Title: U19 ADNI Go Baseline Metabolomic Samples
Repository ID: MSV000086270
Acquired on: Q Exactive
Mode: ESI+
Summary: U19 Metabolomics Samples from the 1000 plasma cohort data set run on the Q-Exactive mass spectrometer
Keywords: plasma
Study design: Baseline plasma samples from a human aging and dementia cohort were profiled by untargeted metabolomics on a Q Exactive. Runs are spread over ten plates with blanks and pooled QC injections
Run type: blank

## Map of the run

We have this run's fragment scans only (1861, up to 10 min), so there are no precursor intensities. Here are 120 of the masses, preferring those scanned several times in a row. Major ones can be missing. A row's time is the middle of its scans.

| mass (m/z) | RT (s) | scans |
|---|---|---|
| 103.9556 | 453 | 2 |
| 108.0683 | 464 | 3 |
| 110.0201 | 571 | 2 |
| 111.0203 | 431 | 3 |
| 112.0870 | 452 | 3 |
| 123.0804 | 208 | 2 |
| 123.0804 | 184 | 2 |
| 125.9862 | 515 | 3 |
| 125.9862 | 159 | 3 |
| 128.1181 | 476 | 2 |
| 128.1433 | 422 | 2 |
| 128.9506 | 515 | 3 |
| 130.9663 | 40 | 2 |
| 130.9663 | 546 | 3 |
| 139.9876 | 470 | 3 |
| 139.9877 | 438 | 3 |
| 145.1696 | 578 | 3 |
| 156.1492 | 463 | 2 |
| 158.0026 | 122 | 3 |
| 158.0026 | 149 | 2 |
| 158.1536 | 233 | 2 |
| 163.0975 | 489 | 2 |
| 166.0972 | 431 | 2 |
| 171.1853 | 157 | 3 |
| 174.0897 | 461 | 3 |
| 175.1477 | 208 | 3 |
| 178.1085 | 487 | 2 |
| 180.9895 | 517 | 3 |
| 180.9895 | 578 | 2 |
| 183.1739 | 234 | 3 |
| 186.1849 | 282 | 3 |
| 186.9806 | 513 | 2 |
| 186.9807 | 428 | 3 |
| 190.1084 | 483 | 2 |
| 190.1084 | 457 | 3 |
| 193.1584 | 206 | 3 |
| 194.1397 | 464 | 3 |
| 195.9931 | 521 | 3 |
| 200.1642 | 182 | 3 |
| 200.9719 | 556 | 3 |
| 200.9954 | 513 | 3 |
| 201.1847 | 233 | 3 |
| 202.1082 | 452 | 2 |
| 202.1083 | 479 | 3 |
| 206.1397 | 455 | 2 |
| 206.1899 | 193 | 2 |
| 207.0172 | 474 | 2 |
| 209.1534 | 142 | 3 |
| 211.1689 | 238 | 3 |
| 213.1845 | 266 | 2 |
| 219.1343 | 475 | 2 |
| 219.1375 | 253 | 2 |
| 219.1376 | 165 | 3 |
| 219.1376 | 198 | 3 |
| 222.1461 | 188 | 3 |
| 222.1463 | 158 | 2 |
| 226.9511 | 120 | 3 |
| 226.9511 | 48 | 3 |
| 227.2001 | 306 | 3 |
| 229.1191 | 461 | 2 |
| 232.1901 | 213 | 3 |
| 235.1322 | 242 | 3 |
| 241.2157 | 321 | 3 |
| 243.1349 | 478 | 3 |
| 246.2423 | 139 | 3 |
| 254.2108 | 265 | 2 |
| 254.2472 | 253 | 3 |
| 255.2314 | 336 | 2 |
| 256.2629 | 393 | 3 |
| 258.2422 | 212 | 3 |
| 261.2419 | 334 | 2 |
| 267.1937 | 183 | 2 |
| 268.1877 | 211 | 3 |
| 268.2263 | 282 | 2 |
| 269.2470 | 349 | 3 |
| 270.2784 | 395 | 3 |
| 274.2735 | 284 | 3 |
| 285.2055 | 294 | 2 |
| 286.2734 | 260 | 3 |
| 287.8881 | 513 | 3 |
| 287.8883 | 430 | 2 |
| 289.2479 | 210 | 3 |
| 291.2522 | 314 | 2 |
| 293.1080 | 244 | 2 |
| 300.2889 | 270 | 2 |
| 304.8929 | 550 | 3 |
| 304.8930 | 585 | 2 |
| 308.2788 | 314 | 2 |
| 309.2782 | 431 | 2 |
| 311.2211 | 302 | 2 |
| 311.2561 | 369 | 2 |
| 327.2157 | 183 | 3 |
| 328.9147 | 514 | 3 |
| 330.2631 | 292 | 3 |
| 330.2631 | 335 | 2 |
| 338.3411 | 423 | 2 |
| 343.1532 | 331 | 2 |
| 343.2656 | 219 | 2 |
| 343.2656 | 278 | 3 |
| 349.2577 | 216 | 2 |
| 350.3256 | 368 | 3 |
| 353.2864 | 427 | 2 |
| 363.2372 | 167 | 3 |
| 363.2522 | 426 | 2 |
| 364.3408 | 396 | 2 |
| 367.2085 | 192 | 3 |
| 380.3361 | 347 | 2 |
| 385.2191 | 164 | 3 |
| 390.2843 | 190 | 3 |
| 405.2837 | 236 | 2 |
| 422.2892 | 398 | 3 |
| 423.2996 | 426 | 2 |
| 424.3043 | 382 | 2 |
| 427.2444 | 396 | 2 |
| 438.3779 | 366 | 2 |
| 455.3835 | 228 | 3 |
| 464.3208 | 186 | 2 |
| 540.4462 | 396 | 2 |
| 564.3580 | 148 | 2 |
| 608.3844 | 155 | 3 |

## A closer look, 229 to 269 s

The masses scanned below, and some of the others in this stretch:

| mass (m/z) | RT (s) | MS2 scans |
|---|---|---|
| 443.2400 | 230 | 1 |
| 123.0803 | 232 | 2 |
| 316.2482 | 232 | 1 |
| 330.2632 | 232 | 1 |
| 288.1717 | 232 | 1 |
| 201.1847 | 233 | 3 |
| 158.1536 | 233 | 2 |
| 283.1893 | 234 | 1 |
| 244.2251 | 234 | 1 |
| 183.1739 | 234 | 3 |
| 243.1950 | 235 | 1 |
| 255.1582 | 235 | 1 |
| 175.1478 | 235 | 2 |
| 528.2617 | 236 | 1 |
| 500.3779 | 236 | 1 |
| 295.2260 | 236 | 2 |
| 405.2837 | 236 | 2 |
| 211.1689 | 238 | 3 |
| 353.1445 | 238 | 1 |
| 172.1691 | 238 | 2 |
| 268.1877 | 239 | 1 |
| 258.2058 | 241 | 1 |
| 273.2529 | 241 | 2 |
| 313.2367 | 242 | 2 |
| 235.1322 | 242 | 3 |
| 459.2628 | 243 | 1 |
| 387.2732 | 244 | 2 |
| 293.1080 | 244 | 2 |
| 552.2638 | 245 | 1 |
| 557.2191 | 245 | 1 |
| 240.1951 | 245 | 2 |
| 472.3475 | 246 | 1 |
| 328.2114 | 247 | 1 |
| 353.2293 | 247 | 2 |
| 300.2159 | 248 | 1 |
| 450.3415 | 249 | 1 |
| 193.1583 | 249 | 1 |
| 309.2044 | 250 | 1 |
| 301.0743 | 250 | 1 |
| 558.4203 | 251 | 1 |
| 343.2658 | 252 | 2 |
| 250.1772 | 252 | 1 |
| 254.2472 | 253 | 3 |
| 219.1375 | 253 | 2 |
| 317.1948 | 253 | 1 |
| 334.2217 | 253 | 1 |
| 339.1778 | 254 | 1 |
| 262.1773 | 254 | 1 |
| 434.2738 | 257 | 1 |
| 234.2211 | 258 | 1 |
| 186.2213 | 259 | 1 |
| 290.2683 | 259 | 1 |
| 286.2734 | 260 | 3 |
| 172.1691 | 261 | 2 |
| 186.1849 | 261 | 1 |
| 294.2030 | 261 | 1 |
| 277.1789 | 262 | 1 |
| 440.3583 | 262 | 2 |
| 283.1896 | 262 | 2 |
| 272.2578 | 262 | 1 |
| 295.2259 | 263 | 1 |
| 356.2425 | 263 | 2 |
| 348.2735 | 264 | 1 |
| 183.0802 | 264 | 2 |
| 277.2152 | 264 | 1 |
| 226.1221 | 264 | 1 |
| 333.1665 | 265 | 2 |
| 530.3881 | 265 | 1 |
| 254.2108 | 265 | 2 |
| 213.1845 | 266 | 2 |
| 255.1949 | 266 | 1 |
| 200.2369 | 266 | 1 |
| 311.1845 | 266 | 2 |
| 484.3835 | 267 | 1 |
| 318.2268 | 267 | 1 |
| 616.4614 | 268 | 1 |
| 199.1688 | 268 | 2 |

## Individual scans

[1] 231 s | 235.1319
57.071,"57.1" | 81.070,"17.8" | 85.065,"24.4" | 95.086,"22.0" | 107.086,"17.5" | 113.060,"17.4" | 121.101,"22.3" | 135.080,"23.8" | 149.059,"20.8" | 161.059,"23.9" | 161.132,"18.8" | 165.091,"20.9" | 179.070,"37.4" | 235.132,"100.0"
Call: The ion is C14H19O3+. Estimated probability 1.00.
Peak assignments:
  m/z 235.132 precursor
  m/z 179.070 C10H11O3+
  m/z 165.091 C10H13O2+
  m/z 161.132 C12H17+
  m/z 161.059 C10H9O2+
  m/z 149.059 C9H9O2+
  m/z 135.080 C9H11O+
  m/z 113.060 C6H9O2+
  m/z 107.086 C8H11+
  m/z 95.086 C7H11+
  m/z 85.065 C5H9O+
  m/z 81.070 C6H9+
  m/z 57.071 C4H9+

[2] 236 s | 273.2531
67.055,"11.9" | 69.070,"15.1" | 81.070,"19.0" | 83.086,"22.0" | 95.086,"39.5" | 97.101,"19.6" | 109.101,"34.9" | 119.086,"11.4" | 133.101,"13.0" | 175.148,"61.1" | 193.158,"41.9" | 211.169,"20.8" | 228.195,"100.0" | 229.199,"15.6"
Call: Ranked ion formulas (unconfirmed): C15H33N2O2+ 0.28. Losses from the precursor: C2H7N to 228.195. By mass alone: 97.101 C7H13+, 83.086 C6H11+.

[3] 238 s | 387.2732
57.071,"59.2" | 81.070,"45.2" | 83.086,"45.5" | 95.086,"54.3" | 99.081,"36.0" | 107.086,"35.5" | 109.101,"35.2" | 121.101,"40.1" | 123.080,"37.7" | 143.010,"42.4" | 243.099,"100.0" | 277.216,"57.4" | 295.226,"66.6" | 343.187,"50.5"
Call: The ion is C21H39O6+. Estimated probability 0.93.
Peak assignments:
  m/z 295.226 C18H31O3+
  m/z 277.216 C18H29O2+
  m/z 123.080 C8H11O+
  m/z 109.101 C8H13+
  m/z 107.086 C8H11+
  m/z 99.081 C6H11O+
  m/z 95.086 C7H11+
  m/z 83.086 C6H11+
  m/z 81.070 C6H9+
  m/z 57.071 C4H9+

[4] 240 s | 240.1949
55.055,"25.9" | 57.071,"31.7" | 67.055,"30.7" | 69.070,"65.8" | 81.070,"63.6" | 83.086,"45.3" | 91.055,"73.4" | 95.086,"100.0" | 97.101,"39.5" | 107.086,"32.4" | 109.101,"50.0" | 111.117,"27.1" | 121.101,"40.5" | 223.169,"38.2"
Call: The ion is C14H26NO2+. Estimated probability 0.99.
Peak assignments:
  m/z 223.169 C14H23O2+
  m/z 111.117 C8H15+
  m/z 109.101 C8H13+
  m/z 107.086 C8H11+
  m/z 97.101 C7H13+
  m/z 95.086 C7H11+
  m/z 91.055 C7H7+
  m/z 83.086 C6H11+
  m/z 81.070 C6H9+
  m/z 69.070 C5H9+
  m/z 67.055 C5H7+
  m/z 57.071 C4H9+
  m/z 55.055 C4H7+

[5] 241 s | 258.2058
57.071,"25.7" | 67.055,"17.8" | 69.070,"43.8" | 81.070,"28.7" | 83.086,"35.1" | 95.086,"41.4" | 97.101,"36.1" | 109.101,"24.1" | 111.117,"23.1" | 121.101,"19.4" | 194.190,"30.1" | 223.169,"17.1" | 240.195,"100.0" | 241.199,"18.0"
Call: The ion is C14H28NO3+. Estimated probability 0.99.
Peak assignments:
  m/z 240.195 C14H26NO2+
  m/z 223.169 C14H23O2+
  m/z 194.190 C13H24N+
  m/z 111.117 C8H15+
  m/z 109.101 C8H13+
  m/z 97.101 C7H13+
  m/z 95.086 C7H11+
  m/z 83.086 C6H11+
  m/z 81.070 C6H9+
  m/z 69.070 C5H9+
  m/z 67.055 C5H7+
  m/z 57.071 C4H9+

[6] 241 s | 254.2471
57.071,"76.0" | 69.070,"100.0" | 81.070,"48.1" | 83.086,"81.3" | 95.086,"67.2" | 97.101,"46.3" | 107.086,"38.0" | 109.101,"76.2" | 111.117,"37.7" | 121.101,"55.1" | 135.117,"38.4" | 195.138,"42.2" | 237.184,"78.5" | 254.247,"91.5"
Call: The ion is C16H32NO+. Estimated probability 1.00.
Peak assignments:
  m/z 254.247 precursor
  m/z 111.117 C8H15+
  m/z 109.101 C8H13+
  m/z 107.086 C8H11+
  m/z 97.101 C7H13+
  m/z 95.086 C7H11+
  m/z 83.086 C6H11+
  m/z 81.070 C6H9+
  m/z 69.070 C5H9+
  m/z 57.071 C4H9+

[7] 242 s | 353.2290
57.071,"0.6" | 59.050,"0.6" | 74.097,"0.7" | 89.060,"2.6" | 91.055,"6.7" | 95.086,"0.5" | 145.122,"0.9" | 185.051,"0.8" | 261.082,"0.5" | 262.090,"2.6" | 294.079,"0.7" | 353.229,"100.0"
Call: C18H34NaO5+; most likely C18H34O5 as [M+Na]+. No structure assigned. A better scan would help confirm this. Estimated probability 0.77.
Peak assignments:
  m/z 353.229 precursor
  m/z 145.122 C8H17O2+
  m/z 95.086 C7H11+
  m/z 91.055 C7H7+
  m/z 59.050 C3H7O+
  m/z 57.071 C4H9+

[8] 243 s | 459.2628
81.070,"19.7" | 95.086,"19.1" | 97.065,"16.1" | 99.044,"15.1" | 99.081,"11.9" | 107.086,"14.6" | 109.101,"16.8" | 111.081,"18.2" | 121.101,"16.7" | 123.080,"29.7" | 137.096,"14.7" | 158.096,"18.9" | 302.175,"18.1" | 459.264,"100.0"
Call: Ranked ion formulas (unconfirmed): C29H35N2O3+ 0.64. The first would be C29H34N2O3 as [M+H]+. Assuming C29H35N2O3+: assigned ions: 302.175 C18H24NO3+, 158.096 C11H12N+, 137.096 C9H13O+, 123.080 C8H11O+, 111.081 C7H11O+, 109.101 C8H13+, 107.086 C8H11+, 99.081 C6H11O+, 99.044 C5H7O2+, 97.065 C6H9O+, 95.086 C7H11+, 81.070 C6H9+.

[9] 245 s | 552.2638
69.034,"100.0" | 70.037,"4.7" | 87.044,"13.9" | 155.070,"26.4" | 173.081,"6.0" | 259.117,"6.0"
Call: Likely CC(O)CC(=O)OC(C)CC(=O)OC(C)CC(=O)OC(C)CC(=O)OC(C)CC(=O)OC(C)CC(=O)O (C24H38O13, [M+NH4]+). Estimated probability 0.79.
Ranked candidates for C24H38O13 [M+NH4]+:
  CC(O)CC(=O)OC(C)CC(=O)OC(C)CC(=O)OC(C)CC(=O)OC(C)CC(=O)OC(C)CC(=O)O 0.79
  none of these 0.21
Peak assignments:
  m/z 259.117 C12H19O6+
  m/z 173.081 C8H13O4+
  m/z 155.070 C8H11O3+
  m/z 87.044 C4H7O2+
  m/z 69.034 C4H5O+

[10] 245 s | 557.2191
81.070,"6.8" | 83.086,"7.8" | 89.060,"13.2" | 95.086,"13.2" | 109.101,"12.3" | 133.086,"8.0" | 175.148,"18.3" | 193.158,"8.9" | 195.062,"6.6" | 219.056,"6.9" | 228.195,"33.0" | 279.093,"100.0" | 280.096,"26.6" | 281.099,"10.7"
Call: Elutes with scan 9, and the two masses fit one molecule, C24H38O13, as [M+NH4]+ there and [M+Na]+ here. That would make the ion C24H38NaO13+.

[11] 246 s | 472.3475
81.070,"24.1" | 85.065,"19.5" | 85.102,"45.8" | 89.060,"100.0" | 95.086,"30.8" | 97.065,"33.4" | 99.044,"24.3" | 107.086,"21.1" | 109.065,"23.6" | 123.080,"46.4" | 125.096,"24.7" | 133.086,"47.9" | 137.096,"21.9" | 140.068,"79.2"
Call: Best ion formula, uncertain: C22H50NO9+. This spectrum alone may not be enough to confirm it. Estimated probability 0.54.
Ranked candidates for C22H46O9 [M+NH4]+:
  CCCCCCOCCOCCOCCOCCOCCOCCOCCOCCO 0.08
  CCC(C)CCOCCOCCOCCOCCOCCOCCOCCOCCO 0.04
  none of these 0.88
Peak assignments:
  m/z 137.096 C9H13O+
  m/z 133.086 C6H13O3+
  m/z 125.096 C8H13O+
  m/z 123.080 C8H11O+
  m/z 109.065 C7H9O+
  m/z 107.086 C8H11+
  m/z 99.044 C5H7O2+
  m/z 97.065 C6H9O+
  m/z 95.086 C7H11+
  m/z 89.060 C4H9O2+
  m/z 85.102 C6H13+
  m/z 85.065 C5H9O+
  m/z 81.070 C6H9+

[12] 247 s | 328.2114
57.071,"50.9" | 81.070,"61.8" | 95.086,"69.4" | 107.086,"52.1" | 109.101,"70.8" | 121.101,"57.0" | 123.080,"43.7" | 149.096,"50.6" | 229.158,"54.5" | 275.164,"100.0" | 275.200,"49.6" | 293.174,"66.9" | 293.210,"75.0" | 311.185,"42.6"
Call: Best ion formula, uncertain: C17H30NO5+. Estimated probability 0.81.
Peak assignments:
  m/z 311.185 C17H27O5+
  m/z 293.174 C17H25O4+
  m/z 275.164 C17H23O3+
  m/z 229.158 C16H21O+
  m/z 149.096 C10H13O+
  m/z 123.080 C8H11O+
  m/z 109.101 C8H13+
  m/z 107.086 C8H11+
  m/z 95.086 C7H11+
  m/z 81.070 C6H9+
  m/z 57.071 C4H9+

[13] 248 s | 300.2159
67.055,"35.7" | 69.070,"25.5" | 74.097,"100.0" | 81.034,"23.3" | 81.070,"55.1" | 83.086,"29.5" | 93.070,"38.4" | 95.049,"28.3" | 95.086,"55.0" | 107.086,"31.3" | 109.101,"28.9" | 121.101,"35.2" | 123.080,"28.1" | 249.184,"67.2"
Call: The ion is C16H30NO4+. Estimated probability 0.97.
Peak assignments:
  m/z 123.080 C8H11O+
  m/z 109.101 C8H13+
  m/z 107.086 C8H11+
  m/z 95.086 C7H11+
  m/z 95.049 C6H7O+
  m/z 93.070 C7H9+
  m/z 83.086 C6H11+
  m/z 81.070 C6H9+
  m/z 81.034 C5H5O+
  m/z 69.070 C5H9+
  m/z 67.055 C5H7+

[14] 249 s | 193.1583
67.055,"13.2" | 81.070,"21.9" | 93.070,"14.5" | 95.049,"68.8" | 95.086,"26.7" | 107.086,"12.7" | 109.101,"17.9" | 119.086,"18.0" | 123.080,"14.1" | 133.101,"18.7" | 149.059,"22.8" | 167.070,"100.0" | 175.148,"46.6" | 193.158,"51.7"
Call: The ion is C13H21O+. Possibly formed in the source. Estimated probability 1.00.
Peak assignments:
  m/z 193.158 precursor
  m/z 175.148 C13H19+
  m/z 133.101 C10H13+
  m/z 123.080 C8H11O+
  m/z 119.086 C9H11+
  m/z 109.101 C8H13+
  m/z 107.086 C8H11+
  m/z 95.086 C7H11+
  m/z 95.049 C6H7O+
  m/z 93.070 C7H9+
  m/z 81.070 C6H9+
  m/z 67.055 C5H7+

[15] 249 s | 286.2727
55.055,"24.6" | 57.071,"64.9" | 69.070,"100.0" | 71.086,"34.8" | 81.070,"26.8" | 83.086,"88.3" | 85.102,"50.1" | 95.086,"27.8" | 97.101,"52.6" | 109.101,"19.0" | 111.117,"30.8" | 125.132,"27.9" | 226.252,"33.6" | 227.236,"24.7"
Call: The ion is C17H36NO2+. Estimated probability 1.00.
Peak assignments:
  m/z 227.236 C15H31O+
  m/z 226.252 C15H32N+
  m/z 125.132 C9H17+
  m/z 111.117 C8H15+
  m/z 109.101 C8H13+
  m/z 97.101 C7H13+
  m/z 95.086 C7H11+
  m/z 85.102 C6H13+
  m/z 83.086 C6H11+
  m/z 81.070 C6H9+
  m/z 71.086 C5H11+
  m/z 69.070 C5H9+
  m/z 57.071 C4H9+
  m/z 55.055 C4H7+

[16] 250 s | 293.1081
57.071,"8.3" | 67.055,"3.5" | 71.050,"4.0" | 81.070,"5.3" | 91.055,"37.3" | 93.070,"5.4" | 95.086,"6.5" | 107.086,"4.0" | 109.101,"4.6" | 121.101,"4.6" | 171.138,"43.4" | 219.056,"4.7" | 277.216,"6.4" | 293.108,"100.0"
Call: The ion is C19H18OP+. A better scan would help confirm this.

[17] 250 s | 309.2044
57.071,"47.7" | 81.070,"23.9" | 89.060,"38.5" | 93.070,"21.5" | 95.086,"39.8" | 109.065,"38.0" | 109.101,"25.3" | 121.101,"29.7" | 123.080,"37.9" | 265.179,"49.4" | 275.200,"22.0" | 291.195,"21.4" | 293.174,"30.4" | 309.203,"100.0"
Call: Losses from the precursor: H2O to 291.195. By mass alone: 123.080 C8H11O+, 109.101 C8H13+, 109.065 C7H9O+, 95.086 C7H11+, 93.070 C7H9+, 89.060 C4H9O2+, 81.070 C6H9+. Often a marker: 89.060 (polyethylene glycol unit); isomers are possible.

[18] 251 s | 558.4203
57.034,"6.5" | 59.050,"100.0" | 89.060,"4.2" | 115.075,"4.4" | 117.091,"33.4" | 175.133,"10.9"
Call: C27H56O10, seen as [M+NH4]+; assigned to PPG (9), CC(O)COC(C)COC(C)COC(C)COC(C)COC(C)COC(C)COC(C)COC(C)CO. Estimated probability 0.97.
Ranked candidates for C27H56O10 [M+NH4]+:
  PPG (9), CC(O)COC(C)COC(C)COC(C)COC(C)COC(C)COC(C)COC(C)COC(C)CO 0.97
  none of these 0.03
Peak assignments:
  m/z 175.133 C9H19O3+
  m/z 117.091 C6H13O2+
  m/z 115.075 C6H11O2+
  m/z 89.060 C4H9O2+ from *COC(C)CO
  m/z 59.050 C3H7O+
  m/z 57.034 C3H5O+

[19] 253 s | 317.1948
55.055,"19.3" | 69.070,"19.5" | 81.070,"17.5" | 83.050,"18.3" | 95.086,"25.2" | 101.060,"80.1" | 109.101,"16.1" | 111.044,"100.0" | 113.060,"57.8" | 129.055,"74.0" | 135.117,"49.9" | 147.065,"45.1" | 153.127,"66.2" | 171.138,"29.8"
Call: C16H29O6+; most likely C16H28O6 as [M+H]+. No structure assigned. Estimated probability 0.95.
Peak assignments:
  m/z 171.138 C10H19O2+
  m/z 153.127 C10H17O+
  m/z 147.065 C6H11O4+
  m/z 129.055 C6H9O3+
  m/z 113.060 C6H9O2+
  m/z 111.044 C6H7O2+
  m/z 109.101 C8H13+
  m/z 101.060 C5H9O2+
  m/z 95.086 C7H11+
  m/z 83.050 C5H7O+
  m/z 81.070 C6H9+
  m/z 69.070 C5H9+
  m/z 55.055 C4H7+

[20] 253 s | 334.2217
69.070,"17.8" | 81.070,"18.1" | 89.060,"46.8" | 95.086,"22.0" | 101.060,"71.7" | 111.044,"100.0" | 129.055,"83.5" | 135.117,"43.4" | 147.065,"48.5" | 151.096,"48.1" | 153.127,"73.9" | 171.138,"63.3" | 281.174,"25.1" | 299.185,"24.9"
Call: Comes out with scan 19, and together they fit one molecule, C16H28O6, as [M+H]+ there and [M+NH4]+ here. That would make the ion C16H32NO6+.
Ranked candidates for C16H28O6 [M+NH4]+:
  O=C(O)CCCCCCCCCOC(=O)CCCCC(=O)O (in silico) 0.17
  none of these 0.83
Peak assignments:
  m/z 299.185 C16H27O5+
  m/z 281.174 C16H25O4+
  m/z 171.138 C10H19O2+
  m/z 153.127 C10H17O+
  m/z 151.096 C6H15O4+
  m/z 147.065 C6H11O4+
  m/z 129.055 C6H9O3+
  m/z 111.044 C6H7O2+
  m/z 101.060 C5H9O2+
  m/z 95.086 C7H11+
  m/z 89.060 C4H9O2+
  m/z 81.070 C6H9+
  m/z 69.070 C5H9+

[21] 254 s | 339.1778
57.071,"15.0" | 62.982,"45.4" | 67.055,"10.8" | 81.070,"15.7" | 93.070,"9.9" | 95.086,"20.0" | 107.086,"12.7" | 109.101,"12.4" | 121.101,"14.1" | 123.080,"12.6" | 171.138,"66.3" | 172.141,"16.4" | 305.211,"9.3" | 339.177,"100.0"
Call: Elutes with scan 19, and the two masses fit one molecule, C16H28O6, as [M+H]+ there and [M+Na]+ here. That would make the ion C16H28NaO6+.
Peak assignments:
  m/z 339.177 precursor
  m/z 171.138 C10H19O2+
  m/z 123.080 C8H11O+
  m/z 109.101 C8H13+
  m/z 107.086 C8H11+
  m/z 95.086 C7H11+
  m/z 93.070 C7H9+
  m/z 81.070 C6H9+
  m/z 67.055 C5H7+
  m/z 57.071 C4H9+

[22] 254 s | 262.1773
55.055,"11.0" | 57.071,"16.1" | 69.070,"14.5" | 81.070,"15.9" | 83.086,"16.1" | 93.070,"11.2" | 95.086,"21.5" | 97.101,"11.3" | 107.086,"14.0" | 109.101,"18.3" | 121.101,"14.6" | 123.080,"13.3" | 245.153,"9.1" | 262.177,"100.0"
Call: The ion is C14H25NNaO2+. Another ion of the same compound would help confirm this. Estimated probability 0.97.
Peak assignments:
  m/z 262.177 precursor
  m/z 123.080 C8H11O+
  m/z 109.101 C8H13+
  m/z 107.086 C8H11+
  m/z 97.101 C7H13+
  m/z 95.086 C7H11+
  m/z 93.070 C7H9+
  m/z 83.086 C6H11+
  m/z 81.070 C6H9+
  m/z 69.070 C5H9+
  m/z 57.071 C4H9+
  m/z 55.055 C4H7+

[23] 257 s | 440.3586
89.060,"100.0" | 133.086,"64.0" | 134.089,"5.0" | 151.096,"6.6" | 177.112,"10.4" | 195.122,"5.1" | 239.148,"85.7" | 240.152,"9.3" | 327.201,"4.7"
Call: C22H50NO7+; most likely C22H46O7 as [M+NH4]+. No structure assigned. Estimated probability 0.94.
Ranked candidates for C22H46O7 [M+NH4]+:
  OCCCCCCCCCCCCOCCOCCOCCOCCOCCO 0.21
  CCCCCCCCCCC(O)COCCOCCOCCOCCOCCO 0.05
  none of these 0.74
Peak assignments:
  m/z 239.148 C10H23O6+
  m/z 195.122 C8H19O5+
  m/z 177.112 C8H17O4+
  m/z 151.096 C6H15O4+
  m/z 133.086 C6H13O3+
  m/z 89.060 C4H9O2+

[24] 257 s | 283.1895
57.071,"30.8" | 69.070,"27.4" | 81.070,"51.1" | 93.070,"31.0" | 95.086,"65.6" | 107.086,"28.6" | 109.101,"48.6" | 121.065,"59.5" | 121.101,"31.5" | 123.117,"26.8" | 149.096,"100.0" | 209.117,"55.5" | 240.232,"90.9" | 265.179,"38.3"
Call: C16H27O4+; most likely C16H26O4 as [M+H]+. No structure assigned. Estimated probability 0.88.
Peak assignments:
  m/z 265.179 C16H25O3+
  m/z 209.117 C12H17O3+
  m/z 149.096 C10H13O+
  m/z 121.065 C8H9O+
  m/z 109.101 C8H13+
  m/z 107.086 C8H11+
  m/z 95.086 C7H11+
  m/z 93.070 C7H9+
  m/z 81.070 C6H9+
  m/z 69.070 C5H9+
  m/z 57.071 C4H9+

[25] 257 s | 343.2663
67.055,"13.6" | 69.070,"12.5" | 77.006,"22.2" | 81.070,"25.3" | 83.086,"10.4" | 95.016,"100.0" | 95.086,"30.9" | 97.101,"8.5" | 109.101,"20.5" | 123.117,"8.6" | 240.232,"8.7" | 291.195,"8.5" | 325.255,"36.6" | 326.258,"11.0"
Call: Best ion formula, uncertain: C20H39O2S+. Estimated probability 0.62.
Ranked candidates for C20H38O2S [M+H]+:
  CCCCCC=CCC=CCCCCCCCCS(=O)CCO (in silico) 0.16
  none of these 0.84
Peak assignments:
  m/z 109.101 C8H13+
  m/z 97.101 C7H13+
  m/z 95.086 C7H11+
  m/z 95.016 C2H7O2S+
  m/z 83.086 C6H11+
  m/z 81.070 C6H9+
  m/z 77.006 C2H5OS+
  m/z 69.070 C5H9+
  m/z 67.055 C5H7+

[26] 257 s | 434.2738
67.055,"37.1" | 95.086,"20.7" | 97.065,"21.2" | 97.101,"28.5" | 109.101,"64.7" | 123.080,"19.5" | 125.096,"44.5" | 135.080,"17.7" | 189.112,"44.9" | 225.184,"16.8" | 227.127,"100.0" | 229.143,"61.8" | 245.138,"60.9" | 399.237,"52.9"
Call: C21H40NO8+; most likely C21H36O8 as [M+NH4]+. No structure assigned. Estimated probability 0.95.
Peak assignments:
  m/z 399.237 C21H35O7+
  m/z 245.138 C12H21O5+
  m/z 229.143 C12H21O4+
  m/z 227.127 C12H19O4+
  m/z 225.184 C14H25O2+
  m/z 189.112 C9H17O4+
  m/z 135.080 C9H11O+
  m/z 125.096 C8H13O+
  m/z 123.080 C8H11O+
  m/z 109.101 C8H13+
  m/z 97.101 C7H13+
  m/z 97.065 C6H9O+
  m/z 95.086 C7H11+
  m/z 67.055 C5H7+

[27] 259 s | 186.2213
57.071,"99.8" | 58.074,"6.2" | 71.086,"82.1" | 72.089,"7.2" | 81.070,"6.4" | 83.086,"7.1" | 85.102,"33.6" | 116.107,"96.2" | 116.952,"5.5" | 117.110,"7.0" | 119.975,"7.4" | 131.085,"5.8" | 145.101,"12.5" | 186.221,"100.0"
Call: The ion is C12H28N+. Estimated probability 1.00.
Peak assignments:
  m/z 186.221 precursor
  m/z 85.102 C6H13+
  m/z 83.086 C6H11+
  m/z 71.086 C5H11+
  m/z 57.071 C4H9+

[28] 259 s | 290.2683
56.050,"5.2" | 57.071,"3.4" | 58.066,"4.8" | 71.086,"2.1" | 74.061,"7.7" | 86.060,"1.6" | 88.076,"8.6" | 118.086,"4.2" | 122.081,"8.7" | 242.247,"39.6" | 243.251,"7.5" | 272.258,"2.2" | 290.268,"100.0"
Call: C16H36NO3+; most likely C16H35NO3 as [M+H]+. No structure assigned. Estimated probability 0.90. Class: Organonitrogen compounds.
Ranked candidates for C16H35NO3 [M+H]+:
  N,N-bis(2-hydroxyethyl)dodecan-1-amine oxide, CCCCCCCCCCCC[N+]([O-])(CCO)CCO 0.49
  none of these 0.51
Peak assignments:
  m/z 290.268 precursor
  m/z 242.247 C15H32NO+
  m/z 122.081 C4H12NO3+
  m/z 118.086 C5H12NO2+
  m/z 88.076 C4H10NO+
  m/z 86.060 C4H8NO+
  m/z 74.061 C3H8NO+
  m/z 71.086 C5H11+
  m/z 58.066 C3H8N+
  m/z 57.071 C4H9+
  m/z 56.050 C3H6N+

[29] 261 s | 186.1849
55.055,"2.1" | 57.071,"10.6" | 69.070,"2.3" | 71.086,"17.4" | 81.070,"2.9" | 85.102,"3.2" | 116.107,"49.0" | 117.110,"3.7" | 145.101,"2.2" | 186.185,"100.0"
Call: C11H24NO+; most likely C11H23NO as [M+H]+. No structure assigned. Estimated probability 0.94.
Ranked candidates for C11H23NO [M+H]+:
  4-methyl-N-(2-methylbutyl)pentanamide, CCC(C)CNC(=O)CCC(C)C 0.18
  CCC(C)CNC(=O)C(C)C(C)C (in silico) 0.13
  N-[(2S)-2-methylbutyl]hexanamide, CCCCCC(=O)NCC(C)CC 0.11
  N-pentylhexanamide, CCCCCNC(=O)CCCCC 0.05
  3-methyl-N-(2-methylbutyl)pentanamide, CCC(C)CNC(=O)CC(C)CC 0.03
  none of these 0.50
Peak assignments:
  m/z 186.185 precursor
  m/z 116.107 C6H14NO+
  m/z 85.102 C6H13+
  m/z 81.070 C6H9+
  m/z 71.086 C5H11+
  m/z 69.070 C5H9+
  m/z 57.071 C4H9+
  m/z 55.055 C4H7+

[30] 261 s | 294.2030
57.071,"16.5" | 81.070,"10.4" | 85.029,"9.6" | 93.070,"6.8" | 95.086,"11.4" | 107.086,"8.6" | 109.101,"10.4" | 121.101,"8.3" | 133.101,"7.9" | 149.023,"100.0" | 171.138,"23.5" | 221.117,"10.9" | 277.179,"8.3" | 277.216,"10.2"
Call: Best ion formula, uncertain: C15H29NNaO3+. Another ion of the same compound would help confirm this.

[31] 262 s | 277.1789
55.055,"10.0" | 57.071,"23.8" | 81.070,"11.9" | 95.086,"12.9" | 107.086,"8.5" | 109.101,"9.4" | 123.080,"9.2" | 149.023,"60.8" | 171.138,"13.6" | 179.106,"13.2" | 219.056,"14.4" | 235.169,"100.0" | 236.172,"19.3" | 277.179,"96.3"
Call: The ion is C17H25O3+. Estimated probability 0.95.
Peak assignments:
  m/z 277.179 precursor
  m/z 235.169 C15H23O2+
  m/z 179.106 C11H15O2+
  m/z 171.138 C10H19O2+
  m/z 149.023 C8H5O3+
  m/z 123.080 C8H11O+
  m/z 109.101 C8H13+
  m/z 107.086 C8H11+
  m/z 95.086 C7H11+
  m/z 81.070 C6H9+
  m/z 57.071 C4H9+
  m/z 55.055 C4H7+

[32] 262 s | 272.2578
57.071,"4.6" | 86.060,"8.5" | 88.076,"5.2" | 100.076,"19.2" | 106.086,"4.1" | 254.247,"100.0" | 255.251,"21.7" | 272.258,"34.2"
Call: C16H34NO2+; most likely C16H33NO2 as [M+H]+. No structure assigned. Estimated probability 0.80.
Ranked candidates for C16H33NO2 [M+H]+:
  CCCCCCCCCCCCN1CCOC(O)C1 (in silico) 0.11
  none of these 0.89
Peak assignments:
  m/z 272.258 precursor
  m/z 254.247 C16H32NO+
  m/z 106.086 C4H12NO2+
  m/z 100.076 C5H10NO+
  m/z 88.076 C4H10NO+
  m/z 86.060 C4H8NO+
  m/z 57.071 C4H9+

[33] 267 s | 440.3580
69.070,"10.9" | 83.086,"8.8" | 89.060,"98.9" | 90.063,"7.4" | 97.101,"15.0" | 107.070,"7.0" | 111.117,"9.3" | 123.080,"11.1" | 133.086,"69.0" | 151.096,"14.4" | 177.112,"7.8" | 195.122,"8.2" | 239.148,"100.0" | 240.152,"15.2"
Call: C22H50NO7+; most likely C22H46O7 as [M+NH4]+. No structure assigned. Estimated probability 0.92.
Ranked candidates for C22H46O7 [M+NH4]+:
  OCCCCCCCCCCCCOCCOCCOCCOCCOCCO 0.21
  CCCCCCCCCCC(O)COCCOCCOCCOCCOCCO 0.05
  none of these 0.74
Peak assignments:
  m/z 239.148 C10H23O6+
  m/z 195.122 C8H19O5+
  m/z 177.112 C8H17O4+
  m/z 151.096 C6H15O4+
  m/z 133.086 C6H13O3+
  m/z 123.080 C8H11O+
  m/z 111.117 C8H15+
  m/z 107.070 C4H11O3+
  m/z 97.101 C7H13+
  m/z 89.060 C4H9O2+
  m/z 83.086 C6H11+
  m/z 69.070 C5H9+

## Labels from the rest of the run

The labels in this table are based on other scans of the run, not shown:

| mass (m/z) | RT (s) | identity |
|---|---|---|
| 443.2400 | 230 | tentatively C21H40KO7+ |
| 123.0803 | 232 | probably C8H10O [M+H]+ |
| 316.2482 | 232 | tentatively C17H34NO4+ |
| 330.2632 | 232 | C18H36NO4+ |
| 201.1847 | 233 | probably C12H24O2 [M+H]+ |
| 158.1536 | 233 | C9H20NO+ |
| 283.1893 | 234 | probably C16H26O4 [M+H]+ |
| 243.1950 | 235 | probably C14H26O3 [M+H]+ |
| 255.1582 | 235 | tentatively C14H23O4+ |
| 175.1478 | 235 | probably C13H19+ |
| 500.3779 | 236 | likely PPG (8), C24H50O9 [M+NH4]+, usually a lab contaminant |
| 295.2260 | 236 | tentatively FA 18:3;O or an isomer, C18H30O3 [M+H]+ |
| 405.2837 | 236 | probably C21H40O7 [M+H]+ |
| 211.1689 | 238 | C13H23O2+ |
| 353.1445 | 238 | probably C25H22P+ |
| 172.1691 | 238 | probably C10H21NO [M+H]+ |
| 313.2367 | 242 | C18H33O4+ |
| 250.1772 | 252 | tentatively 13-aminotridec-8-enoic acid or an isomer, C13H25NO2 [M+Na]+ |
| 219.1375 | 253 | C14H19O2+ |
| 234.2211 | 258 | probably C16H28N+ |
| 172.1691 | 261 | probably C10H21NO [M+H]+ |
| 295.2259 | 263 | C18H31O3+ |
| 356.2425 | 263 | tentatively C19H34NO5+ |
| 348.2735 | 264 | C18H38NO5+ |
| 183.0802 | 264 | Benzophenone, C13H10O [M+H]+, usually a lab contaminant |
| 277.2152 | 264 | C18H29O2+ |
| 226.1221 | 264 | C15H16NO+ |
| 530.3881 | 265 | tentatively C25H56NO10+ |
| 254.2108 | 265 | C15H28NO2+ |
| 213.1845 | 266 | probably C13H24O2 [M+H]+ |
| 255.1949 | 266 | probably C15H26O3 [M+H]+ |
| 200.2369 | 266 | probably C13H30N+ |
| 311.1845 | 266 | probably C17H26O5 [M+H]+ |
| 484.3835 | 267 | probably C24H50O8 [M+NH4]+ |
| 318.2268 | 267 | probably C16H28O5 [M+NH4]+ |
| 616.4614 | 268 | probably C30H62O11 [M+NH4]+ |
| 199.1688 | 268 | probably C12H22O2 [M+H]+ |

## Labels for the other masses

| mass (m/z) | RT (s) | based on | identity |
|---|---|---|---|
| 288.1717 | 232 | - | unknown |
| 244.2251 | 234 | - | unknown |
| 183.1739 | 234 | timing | probably [M+H-H2O]+ of the molecule that gives 201.1847 (C12H24O2) |
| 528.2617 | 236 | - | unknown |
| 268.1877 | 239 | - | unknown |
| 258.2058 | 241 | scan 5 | C14H28NO3+ |
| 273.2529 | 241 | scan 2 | unknown |
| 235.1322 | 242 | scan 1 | C14H19O3+ |
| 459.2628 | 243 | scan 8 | unknown |
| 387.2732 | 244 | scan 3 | C21H39O6+ |
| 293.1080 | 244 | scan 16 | probably C19H18OP+ |
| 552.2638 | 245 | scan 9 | likely CC(O)CC(=O)OC(C)CC(=O)OC(C)CC(=O)OC(C)CC(=O)OC(C)CC(=O)OC(C)CC(=O)O, C24H38O13 [M+NH4]+, usually a lab contaminant |
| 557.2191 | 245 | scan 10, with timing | probably [M+Na]+ of the molecule that gives 552.2638 (C24H38O13), usually a lab contaminant |
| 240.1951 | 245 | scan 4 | C14H26NO2+ |
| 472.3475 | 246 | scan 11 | tentatively C22H50NO9+ |
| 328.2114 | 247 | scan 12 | tentatively C17H30NO5+ |
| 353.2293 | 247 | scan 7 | probably C18H34O5 [M+Na]+ |
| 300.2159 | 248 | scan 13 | C16H30NO4+ |
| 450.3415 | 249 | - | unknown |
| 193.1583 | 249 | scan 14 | C13H21O+ |
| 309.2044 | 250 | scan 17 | unknown |
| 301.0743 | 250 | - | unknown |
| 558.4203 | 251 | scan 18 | PPG (9), C27H56O10 [M+NH4]+, usually a lab contaminant |
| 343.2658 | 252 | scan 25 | tentatively C20H39O2S+ |
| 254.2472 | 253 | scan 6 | C16H32NO+ |
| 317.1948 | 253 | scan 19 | probably C16H28O6 [M+H]+ |
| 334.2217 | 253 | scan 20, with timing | probably [M+NH4]+ of the molecule that gives 317.1948 (C16H28O6) |
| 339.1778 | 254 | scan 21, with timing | probably [M+Na]+ of the molecule that gives 317.1948 (C16H28O6) |
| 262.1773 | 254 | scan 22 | probably C14H25NNaO2+ |
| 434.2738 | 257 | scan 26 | probably C21H36O8 [M+NH4]+ |
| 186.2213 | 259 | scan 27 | C12H28N+ |
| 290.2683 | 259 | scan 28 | probably C16H35NO3 [M+H]+ |
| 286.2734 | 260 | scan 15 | C17H36NO2+ |
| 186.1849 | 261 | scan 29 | probably C11H23NO [M+H]+ |
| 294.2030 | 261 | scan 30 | tentatively C15H29NNaO3+ |
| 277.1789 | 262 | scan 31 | C17H25O3+ |
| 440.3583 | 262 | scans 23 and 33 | probably C22H46O7 [M+NH4]+ |
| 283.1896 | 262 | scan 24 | probably C16H26O4 [M+H]+ |
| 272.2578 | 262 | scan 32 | probably C16H33NO2 [M+H]+ |
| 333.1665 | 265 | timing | probably [M+Na]+ of the molecule that gives 311.1845 (C17H26O5) |

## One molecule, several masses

- At 233 s, 2 masses probably come from one molecule, C12H24O2: 201.1847 [M+H]+ and 183.1739 [M+H-H2O]+.
- At 245 s, 2 masses probably come from one molecule, likely CC(O)CC(=O)OC(C)CC(=O)OC(C)CC(=O)OC(C)CC(=O)OC(C)CC(=O)OC(C)CC(=O)O (C24H38O13), usually a lab contaminant: 552.2638 [M+NH4]+ and 557.2191 [M+Na]+.
- At 253 s, 3 masses probably come from one molecule, C16H28O6: 317.1948 [M+H]+, 339.1778 [M+Na]+ and 334.2217 [M+NH4]+.
- At 266 s, 2 masses probably come from one molecule, C17H26O5: 311.1845 [M+H]+ and 333.1665 [M+Na]+.